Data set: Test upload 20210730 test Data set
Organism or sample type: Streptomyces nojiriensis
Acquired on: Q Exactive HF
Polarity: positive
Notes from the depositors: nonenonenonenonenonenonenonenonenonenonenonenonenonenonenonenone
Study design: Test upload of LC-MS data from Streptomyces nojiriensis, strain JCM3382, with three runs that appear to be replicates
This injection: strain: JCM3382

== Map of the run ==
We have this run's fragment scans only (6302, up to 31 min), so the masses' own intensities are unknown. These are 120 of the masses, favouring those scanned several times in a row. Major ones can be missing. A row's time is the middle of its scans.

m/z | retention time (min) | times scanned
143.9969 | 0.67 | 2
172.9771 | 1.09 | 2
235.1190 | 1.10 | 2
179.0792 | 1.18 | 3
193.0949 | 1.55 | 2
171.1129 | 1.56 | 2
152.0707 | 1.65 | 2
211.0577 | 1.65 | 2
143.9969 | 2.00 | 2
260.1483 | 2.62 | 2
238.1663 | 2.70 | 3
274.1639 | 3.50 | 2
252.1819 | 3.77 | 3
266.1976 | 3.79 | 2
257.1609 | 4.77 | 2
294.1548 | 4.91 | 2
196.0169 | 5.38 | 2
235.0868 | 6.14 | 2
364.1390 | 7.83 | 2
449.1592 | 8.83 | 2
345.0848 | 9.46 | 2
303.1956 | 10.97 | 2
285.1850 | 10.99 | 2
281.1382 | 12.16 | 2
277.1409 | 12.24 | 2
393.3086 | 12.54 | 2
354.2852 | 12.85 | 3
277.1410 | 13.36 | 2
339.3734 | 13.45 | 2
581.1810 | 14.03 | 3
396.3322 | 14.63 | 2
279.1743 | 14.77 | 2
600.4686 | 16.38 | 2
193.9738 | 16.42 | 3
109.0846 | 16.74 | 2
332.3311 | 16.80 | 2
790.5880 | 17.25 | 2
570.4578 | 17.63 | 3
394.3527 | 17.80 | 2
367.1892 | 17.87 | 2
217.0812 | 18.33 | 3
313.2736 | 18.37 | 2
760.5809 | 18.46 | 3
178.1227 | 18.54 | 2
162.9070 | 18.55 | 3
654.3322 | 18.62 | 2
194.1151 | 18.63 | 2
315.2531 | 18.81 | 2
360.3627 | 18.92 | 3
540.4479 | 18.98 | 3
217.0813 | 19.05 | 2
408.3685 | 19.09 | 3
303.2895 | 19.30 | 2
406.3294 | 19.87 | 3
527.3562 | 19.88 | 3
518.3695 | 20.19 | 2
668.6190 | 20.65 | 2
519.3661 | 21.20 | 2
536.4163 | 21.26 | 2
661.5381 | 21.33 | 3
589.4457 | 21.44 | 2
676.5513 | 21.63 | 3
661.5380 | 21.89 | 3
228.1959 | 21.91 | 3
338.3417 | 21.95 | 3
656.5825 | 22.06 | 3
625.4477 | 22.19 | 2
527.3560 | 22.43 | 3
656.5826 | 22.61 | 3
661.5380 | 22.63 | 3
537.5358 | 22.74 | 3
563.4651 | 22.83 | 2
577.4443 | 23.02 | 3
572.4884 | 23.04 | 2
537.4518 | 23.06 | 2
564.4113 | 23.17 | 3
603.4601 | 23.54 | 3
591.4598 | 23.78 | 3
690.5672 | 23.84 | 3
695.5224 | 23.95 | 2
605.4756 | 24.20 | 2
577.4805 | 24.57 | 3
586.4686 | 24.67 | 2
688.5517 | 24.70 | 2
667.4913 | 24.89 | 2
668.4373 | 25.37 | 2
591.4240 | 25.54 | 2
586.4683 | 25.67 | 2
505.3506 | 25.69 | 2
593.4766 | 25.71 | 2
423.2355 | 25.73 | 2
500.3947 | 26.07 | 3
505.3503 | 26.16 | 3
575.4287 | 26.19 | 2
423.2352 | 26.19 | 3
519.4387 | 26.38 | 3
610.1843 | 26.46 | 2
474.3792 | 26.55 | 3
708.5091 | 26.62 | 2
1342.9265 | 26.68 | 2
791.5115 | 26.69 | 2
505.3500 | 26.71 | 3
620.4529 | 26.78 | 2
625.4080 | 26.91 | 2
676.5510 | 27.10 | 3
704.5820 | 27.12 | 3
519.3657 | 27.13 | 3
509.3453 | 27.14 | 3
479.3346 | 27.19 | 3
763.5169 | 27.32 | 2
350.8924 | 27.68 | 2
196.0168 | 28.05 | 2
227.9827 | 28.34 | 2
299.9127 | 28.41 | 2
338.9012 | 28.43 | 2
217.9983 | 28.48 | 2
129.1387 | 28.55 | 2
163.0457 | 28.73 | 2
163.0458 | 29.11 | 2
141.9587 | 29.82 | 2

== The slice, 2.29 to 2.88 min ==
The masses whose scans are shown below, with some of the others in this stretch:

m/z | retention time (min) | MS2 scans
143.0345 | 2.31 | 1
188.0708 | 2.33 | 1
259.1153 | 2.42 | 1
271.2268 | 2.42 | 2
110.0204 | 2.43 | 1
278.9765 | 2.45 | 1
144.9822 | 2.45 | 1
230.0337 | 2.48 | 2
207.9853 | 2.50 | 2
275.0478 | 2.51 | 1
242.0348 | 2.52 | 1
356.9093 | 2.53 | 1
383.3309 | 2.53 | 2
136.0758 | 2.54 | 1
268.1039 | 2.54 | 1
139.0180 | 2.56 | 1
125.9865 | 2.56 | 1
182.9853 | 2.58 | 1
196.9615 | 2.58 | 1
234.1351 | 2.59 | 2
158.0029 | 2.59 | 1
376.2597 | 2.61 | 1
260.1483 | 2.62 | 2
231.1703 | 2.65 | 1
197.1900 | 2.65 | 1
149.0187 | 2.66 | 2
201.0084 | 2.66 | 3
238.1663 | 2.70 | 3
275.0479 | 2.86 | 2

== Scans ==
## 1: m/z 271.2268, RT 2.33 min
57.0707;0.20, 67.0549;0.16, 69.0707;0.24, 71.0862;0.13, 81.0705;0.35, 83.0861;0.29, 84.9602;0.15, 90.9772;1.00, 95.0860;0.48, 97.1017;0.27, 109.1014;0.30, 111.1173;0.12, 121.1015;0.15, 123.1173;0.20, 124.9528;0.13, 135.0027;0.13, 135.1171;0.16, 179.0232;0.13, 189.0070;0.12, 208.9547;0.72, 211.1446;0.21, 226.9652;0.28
Ion formula probably C16H31O3+. Estimated probability 0.65.
Peaks: m/z 135.1171 C10H15+ | m/z 123.1173 C9H15+ | m/z 121.1015 C9H13+ | m/z 111.1173 C8H15+ | m/z 109.1014 C8H13+ | m/z 97.1017 C7H13+ | m/z 95.0860 C7H11+ | m/z 83.0861 C6H11+ | m/z 81.0705 C6H9+ | m/z 71.0862 C5H11+ | m/z 69.0707 C5H9+ | m/z 67.0549 C5H7+ | m/z 57.0707 C4H9+

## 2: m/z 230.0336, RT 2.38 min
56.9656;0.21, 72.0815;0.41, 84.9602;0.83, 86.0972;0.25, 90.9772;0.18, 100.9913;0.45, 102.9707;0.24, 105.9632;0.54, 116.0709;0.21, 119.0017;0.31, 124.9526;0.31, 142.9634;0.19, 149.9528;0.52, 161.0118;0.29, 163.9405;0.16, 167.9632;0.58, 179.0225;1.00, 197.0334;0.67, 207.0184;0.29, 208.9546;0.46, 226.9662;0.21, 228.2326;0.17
Precursor loses C5H7NO3 to 100.9913. No formula scored well. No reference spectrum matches.

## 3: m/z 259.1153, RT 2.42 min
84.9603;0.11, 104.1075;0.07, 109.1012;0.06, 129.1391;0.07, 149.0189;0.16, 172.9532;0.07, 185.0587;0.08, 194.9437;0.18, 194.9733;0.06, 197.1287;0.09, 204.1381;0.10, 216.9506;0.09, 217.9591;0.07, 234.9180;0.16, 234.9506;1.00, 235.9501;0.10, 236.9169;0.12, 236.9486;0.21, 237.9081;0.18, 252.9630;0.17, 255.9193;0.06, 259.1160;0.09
Small ions: 109.1012 C8H13+, 104.1075 C5H14NO+. No formula scored well. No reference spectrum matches.

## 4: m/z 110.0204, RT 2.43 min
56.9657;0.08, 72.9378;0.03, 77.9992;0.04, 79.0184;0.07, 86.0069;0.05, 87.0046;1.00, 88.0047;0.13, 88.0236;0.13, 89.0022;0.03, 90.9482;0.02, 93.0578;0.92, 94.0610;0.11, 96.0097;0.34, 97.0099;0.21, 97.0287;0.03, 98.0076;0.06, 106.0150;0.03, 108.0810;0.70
No formula scored well. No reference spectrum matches.

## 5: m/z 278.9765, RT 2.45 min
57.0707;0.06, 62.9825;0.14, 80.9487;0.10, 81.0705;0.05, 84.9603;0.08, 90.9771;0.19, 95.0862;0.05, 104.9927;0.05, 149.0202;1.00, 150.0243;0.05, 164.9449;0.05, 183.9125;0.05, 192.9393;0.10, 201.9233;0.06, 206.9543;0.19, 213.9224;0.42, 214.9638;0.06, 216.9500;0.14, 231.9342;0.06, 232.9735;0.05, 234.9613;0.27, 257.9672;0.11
Likely inorganic or metal-containing ion. Estimated probability 0.80.

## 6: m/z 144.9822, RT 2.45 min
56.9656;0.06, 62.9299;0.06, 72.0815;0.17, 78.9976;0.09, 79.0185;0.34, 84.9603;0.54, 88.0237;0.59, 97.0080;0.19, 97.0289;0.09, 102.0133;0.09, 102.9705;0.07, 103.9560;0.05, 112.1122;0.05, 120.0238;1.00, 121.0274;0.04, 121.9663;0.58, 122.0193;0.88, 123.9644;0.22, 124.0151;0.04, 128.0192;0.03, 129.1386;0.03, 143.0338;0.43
Precursor loses C2H4O2 to 84.9603. No formula scored well. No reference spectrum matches.

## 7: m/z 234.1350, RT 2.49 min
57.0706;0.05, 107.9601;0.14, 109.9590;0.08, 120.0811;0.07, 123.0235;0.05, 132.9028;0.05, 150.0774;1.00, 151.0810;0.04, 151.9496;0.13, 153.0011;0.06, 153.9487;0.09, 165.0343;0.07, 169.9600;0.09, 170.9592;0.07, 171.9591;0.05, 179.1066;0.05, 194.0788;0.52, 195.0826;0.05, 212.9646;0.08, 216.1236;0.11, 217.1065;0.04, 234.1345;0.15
Ion formula probably C11H16N5O+. The call may need more than this one scan. Estimated probability 0.83.
Structure candidates for C11H15N5O [M+H]+, most likely first: 2-methyl-4-[(9-methylpurin-6-yl)amino]but-2-en-1-ol, CC(=CCNc1ncnc2c1ncn2C)CO (23%) | 2-methyl-4-[(7-methylpurin-6-yl)amino]but-2-en-1-ol, CC(=CCNc1ncnc2ncn(C)c12)CO (3%) | CC(=CCNc1ncn(C)c2ncnc1-2)CO (in silico) (3%) | something else (71%)
Peaks: m/z 234.1345 C11H16N5O+ precursor | m/z 150.0774 C6H8N5+ (C5H8O lost) | m/z 120.0811 C8H10N+ | m/z 57.0706 C4H9+

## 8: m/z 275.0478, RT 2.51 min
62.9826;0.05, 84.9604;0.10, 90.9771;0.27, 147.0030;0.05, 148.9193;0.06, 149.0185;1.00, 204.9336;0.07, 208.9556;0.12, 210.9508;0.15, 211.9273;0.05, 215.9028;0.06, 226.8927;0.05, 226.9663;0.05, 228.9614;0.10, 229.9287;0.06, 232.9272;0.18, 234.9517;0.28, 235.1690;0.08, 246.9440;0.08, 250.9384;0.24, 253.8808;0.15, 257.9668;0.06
Likely inorganic or metal-containing ion. Estimated probability 0.80.

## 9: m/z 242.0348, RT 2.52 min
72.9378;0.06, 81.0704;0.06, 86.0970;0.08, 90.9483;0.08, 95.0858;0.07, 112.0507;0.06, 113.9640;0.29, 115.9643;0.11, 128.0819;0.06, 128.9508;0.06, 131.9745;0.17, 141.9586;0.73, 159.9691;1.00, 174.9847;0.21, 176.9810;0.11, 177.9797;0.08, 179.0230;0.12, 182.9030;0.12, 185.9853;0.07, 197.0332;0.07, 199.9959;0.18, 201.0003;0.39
Likely inorganic or metal-containing ion. Estimated probability 0.80.

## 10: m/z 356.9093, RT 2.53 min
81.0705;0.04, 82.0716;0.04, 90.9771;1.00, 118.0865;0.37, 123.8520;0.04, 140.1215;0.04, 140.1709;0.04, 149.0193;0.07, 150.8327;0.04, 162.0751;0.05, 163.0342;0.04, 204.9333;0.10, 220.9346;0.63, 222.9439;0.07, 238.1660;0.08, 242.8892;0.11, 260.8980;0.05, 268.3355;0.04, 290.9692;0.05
Likely inorganic or metal-containing ion. Estimated probability 0.80.

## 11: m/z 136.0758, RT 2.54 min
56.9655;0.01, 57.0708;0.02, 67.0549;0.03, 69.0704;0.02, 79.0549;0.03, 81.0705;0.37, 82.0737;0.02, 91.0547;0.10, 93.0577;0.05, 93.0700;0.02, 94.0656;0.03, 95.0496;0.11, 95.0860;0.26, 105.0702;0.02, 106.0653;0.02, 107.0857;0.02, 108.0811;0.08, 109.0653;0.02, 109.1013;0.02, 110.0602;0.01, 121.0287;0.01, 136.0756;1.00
Composition C8H10NO+; not identified further. Estimated probability 0.96.
Peaks: m/z 136.0756 C8H10NO+ precursor | m/z 109.0653 C7H9O+ (HCN lost) | m/z 108.0811 C7H10N+ (CO lost) | m/z 106.0653 C7H8N+ (CH2O lost) | m/z 95.0496 C6H7O+ (C2H3N lost) | m/z 94.0656 C6H8N+ (C2H2O lost) | m/z 93.0700 C7H9+ (HNCO lost) | m/z 93.0577 C6H7N+• | m/z 91.0547 C7H7+ (CH3NO lost) | m/z 81.0705 C6H9+ (C2HNO lost) | m/z 79.0549 C6H7+ (C2H3NO lost) | m/z 69.0704 C5H9+ (C3HNO lost) | m/z 67.0549 C5H7+ (C3H3NO lost)

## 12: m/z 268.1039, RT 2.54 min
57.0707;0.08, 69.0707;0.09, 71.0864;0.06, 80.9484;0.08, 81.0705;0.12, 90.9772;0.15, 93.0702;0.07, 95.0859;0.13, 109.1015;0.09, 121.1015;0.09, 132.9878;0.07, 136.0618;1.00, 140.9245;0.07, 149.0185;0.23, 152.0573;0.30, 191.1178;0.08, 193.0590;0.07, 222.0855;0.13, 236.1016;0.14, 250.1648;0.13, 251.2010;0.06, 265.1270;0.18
Ion formula probably C10H14N5O4+. The call may need more than this one scan. Estimated probability 0.73.
Structure candidates for C10H13N5O4 [M+H]+, most likely first: Adenosine, Nc1ncnc2c1ncn2C1OC(CO)C(O)C1O (49%) | something else (51%)
Peaks: m/z 152.0573 C5H6N5O+ | m/z 136.0618 C5H6N5+ | m/z 95.0859 C7H11+ | m/z 93.0702 C7H9+ | m/z 81.0705 C6H9+ | m/z 71.0864 C5H11+ | m/z 69.0707 C5H9+ | m/z 57.0707 C4H9+

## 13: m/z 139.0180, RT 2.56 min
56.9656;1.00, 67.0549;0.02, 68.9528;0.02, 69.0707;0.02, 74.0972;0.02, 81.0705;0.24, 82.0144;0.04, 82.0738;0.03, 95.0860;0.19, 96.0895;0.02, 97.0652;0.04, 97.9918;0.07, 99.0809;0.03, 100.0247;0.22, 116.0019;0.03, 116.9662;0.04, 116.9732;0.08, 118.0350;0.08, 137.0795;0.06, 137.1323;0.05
No formula scored well. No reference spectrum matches.

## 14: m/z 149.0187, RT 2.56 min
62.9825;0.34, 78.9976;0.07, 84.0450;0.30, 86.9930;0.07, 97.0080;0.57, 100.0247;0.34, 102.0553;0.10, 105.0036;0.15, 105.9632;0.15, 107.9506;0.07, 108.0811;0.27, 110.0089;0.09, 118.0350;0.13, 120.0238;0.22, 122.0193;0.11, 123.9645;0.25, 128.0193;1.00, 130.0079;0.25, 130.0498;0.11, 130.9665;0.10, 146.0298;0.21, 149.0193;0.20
No formula scored well. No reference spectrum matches.

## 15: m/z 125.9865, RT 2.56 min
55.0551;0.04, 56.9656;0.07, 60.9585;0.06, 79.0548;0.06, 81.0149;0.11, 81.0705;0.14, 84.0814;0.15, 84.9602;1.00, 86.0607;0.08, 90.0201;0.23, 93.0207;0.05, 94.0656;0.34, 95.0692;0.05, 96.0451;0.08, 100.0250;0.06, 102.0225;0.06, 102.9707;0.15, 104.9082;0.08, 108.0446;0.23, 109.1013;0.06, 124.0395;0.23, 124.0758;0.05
No formula scored well. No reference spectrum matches.

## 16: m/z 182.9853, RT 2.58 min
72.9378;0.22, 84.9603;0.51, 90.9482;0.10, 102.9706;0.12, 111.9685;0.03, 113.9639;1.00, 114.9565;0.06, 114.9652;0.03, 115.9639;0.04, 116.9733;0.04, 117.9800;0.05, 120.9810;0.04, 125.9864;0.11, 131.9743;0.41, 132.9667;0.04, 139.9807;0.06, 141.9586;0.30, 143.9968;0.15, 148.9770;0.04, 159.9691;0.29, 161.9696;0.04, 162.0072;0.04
Likely inorganic or metal-containing ion. Estimated probability 0.80.

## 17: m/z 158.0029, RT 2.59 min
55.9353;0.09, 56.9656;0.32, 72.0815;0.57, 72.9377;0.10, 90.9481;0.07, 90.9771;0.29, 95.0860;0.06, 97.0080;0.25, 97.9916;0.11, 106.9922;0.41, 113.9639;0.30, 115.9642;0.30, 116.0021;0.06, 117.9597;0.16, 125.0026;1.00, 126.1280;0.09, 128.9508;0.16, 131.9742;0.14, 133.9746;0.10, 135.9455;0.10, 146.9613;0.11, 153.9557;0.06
No formula scored well. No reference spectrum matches.

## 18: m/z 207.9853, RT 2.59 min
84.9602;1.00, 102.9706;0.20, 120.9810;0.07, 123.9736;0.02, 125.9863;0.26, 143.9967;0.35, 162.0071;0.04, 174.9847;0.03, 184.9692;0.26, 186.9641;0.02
Likely inorganic or metal-containing ion. Estimated probability 0.80.

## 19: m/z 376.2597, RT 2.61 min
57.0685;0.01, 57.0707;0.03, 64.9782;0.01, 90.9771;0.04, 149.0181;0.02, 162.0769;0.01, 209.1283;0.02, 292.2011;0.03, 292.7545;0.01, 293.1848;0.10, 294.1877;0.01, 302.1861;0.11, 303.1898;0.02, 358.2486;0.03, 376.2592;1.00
Ion formula probably C21H34N3O3+. The call may need more than this one scan.

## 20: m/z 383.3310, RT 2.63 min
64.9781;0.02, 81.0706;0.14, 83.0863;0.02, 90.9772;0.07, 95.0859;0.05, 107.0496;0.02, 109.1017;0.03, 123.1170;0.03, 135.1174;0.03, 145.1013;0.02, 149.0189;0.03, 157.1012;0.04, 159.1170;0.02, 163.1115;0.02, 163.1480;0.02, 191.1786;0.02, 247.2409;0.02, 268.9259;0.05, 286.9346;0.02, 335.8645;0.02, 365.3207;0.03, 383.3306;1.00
Ion C27H43O+, likely [M+H]+ of C27H42O; structure open. Estimated probability 0.73. Class: Steroids and steroid derivatives.
Structure candidates for C27H42O [M+H]+, most likely first: CC(C)CCCC(C)C1CCC2C3C(C=O)=C4C=CCCC4(C)C3CCC12C (4%) | 3,5-cholestadien-7-one, CC(C)CCCC(C)C1CCC2C3C(=O)C=C4C=CCCC4(C)C3CCC12C (4%) | CC(C)CCCC(C)C1CCC2C3C=CC4CC(=O)C=CC4(C)C3CCC12C (4%) | C=C1C=C2CC(C)CCC2(C)C2CCC3(C)C(C(C)CCC(C)=O)CCC3C12 (3%) | something else (85%)
Peaks: m/z 383.3306 C27H43O+ precursor | m/z 365.3207 C27H41+ (H2O lost) | m/z 163.1480 C12H19+ | m/z 163.1115 C11H15O+ | m/z 159.1170 C12H15+ | m/z 157.1012 C12H13+ | m/z 145.1013 C11H13+ | m/z 135.1174 C10H15+ | m/z 123.1170 C9H15+ | m/z 109.1017 C8H13+ | m/z 107.0496 C7H7O+ | m/z 95.0859 C7H11+ | m/z 83.0863 C6H11+ | m/z 81.0706 C6H9+

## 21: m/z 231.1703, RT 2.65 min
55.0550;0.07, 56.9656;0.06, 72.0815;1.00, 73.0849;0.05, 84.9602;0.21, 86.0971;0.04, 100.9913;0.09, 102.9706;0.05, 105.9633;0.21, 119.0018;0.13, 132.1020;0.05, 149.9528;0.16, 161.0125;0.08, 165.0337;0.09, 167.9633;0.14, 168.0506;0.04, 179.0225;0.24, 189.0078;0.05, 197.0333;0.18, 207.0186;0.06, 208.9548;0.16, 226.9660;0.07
Ion C11H23N2O3+, likely [M+H]+ of C11H22N2O3; structure open. Much of the strong signal is not assigned to this ion.

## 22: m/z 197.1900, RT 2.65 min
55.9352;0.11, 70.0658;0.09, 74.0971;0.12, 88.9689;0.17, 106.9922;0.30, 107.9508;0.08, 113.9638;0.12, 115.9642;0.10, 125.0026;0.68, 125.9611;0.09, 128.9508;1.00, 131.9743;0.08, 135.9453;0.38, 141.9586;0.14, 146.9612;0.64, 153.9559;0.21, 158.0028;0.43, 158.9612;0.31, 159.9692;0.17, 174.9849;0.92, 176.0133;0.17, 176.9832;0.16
No formula scored well. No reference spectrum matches.

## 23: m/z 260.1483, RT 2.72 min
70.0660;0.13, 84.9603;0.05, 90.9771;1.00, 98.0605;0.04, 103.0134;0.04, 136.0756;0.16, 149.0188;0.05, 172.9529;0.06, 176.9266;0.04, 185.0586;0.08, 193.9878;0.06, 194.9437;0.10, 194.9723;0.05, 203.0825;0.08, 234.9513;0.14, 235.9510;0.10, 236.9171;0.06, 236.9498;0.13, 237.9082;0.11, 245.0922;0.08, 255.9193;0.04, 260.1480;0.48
Composition C11H19N5NaO+; not identified further. This ion alone may not settle the call. Much of the strong signal is not assigned to this ion.

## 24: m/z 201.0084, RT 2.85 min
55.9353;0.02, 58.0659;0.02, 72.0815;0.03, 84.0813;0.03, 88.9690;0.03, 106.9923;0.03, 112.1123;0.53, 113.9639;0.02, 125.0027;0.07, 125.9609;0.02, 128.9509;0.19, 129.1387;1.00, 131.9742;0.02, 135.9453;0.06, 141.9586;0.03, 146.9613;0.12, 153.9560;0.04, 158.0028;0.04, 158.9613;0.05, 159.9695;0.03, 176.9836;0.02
Reads as iron adduct ion (FeC6H11NO3+). Estimated probability 0.96.

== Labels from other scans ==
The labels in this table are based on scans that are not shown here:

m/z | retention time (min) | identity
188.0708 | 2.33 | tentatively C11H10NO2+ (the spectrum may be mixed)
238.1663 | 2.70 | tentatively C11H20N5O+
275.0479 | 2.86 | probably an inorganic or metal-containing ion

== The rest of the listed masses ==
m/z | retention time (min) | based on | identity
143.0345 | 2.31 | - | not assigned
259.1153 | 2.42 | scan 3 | not assigned
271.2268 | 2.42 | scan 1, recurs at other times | tentatively C16H31O3+ (perhaps background, or a peak's tail)
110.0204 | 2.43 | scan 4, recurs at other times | not assigned (perhaps background, or a peak's tail)
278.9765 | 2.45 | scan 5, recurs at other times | probably an inorganic or metal-containing ion (perhaps background, or a peak's tail)
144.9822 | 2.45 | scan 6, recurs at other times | not assigned (perhaps background, or a peak's tail)
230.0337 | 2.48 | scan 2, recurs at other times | not assigned (perhaps background, or a peak's tail)
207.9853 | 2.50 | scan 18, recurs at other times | probably an inorganic or metal-containing ion (perhaps background, or a peak's tail)
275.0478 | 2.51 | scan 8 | probably an inorganic or metal-containing ion
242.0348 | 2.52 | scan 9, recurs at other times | probably an inorganic or metal-containing ion (perhaps background, or a peak's tail)
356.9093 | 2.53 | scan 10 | probably an inorganic or metal-containing ion
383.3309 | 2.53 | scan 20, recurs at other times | probably C27H42O [M+H]+ (perhaps background, or a peak's tail)
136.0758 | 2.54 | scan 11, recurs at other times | C8H10NO+ (perhaps background, or a peak's tail)
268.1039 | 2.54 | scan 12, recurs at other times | tentatively C10H14N5O4+ (perhaps background, or a peak's tail)
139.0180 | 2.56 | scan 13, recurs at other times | not assigned (perhaps background, or a peak's tail)
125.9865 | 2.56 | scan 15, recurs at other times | not assigned (perhaps background, or a peak's tail)
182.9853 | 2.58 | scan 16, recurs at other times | probably an inorganic or metal-containing ion (perhaps background, or a peak's tail)
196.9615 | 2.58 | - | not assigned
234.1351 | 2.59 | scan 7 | tentatively C11H16N5O+
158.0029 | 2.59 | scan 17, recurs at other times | not assigned (perhaps background, or a peak's tail)
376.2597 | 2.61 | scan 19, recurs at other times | tentatively C21H34N3O3+ (perhaps background, or a peak's tail)
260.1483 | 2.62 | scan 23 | probably C11H19N5NaO+ (the spectrum may be mixed)
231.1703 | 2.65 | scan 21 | probably C11H22N2O3 [M+H]+ (the spectrum may be mixed)
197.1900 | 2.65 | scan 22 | not assigned
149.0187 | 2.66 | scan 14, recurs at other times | not assigned (perhaps background, or a peak's tail)
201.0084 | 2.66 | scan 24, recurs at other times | probably an iron adduct ion (perhaps background, or a peak's tail)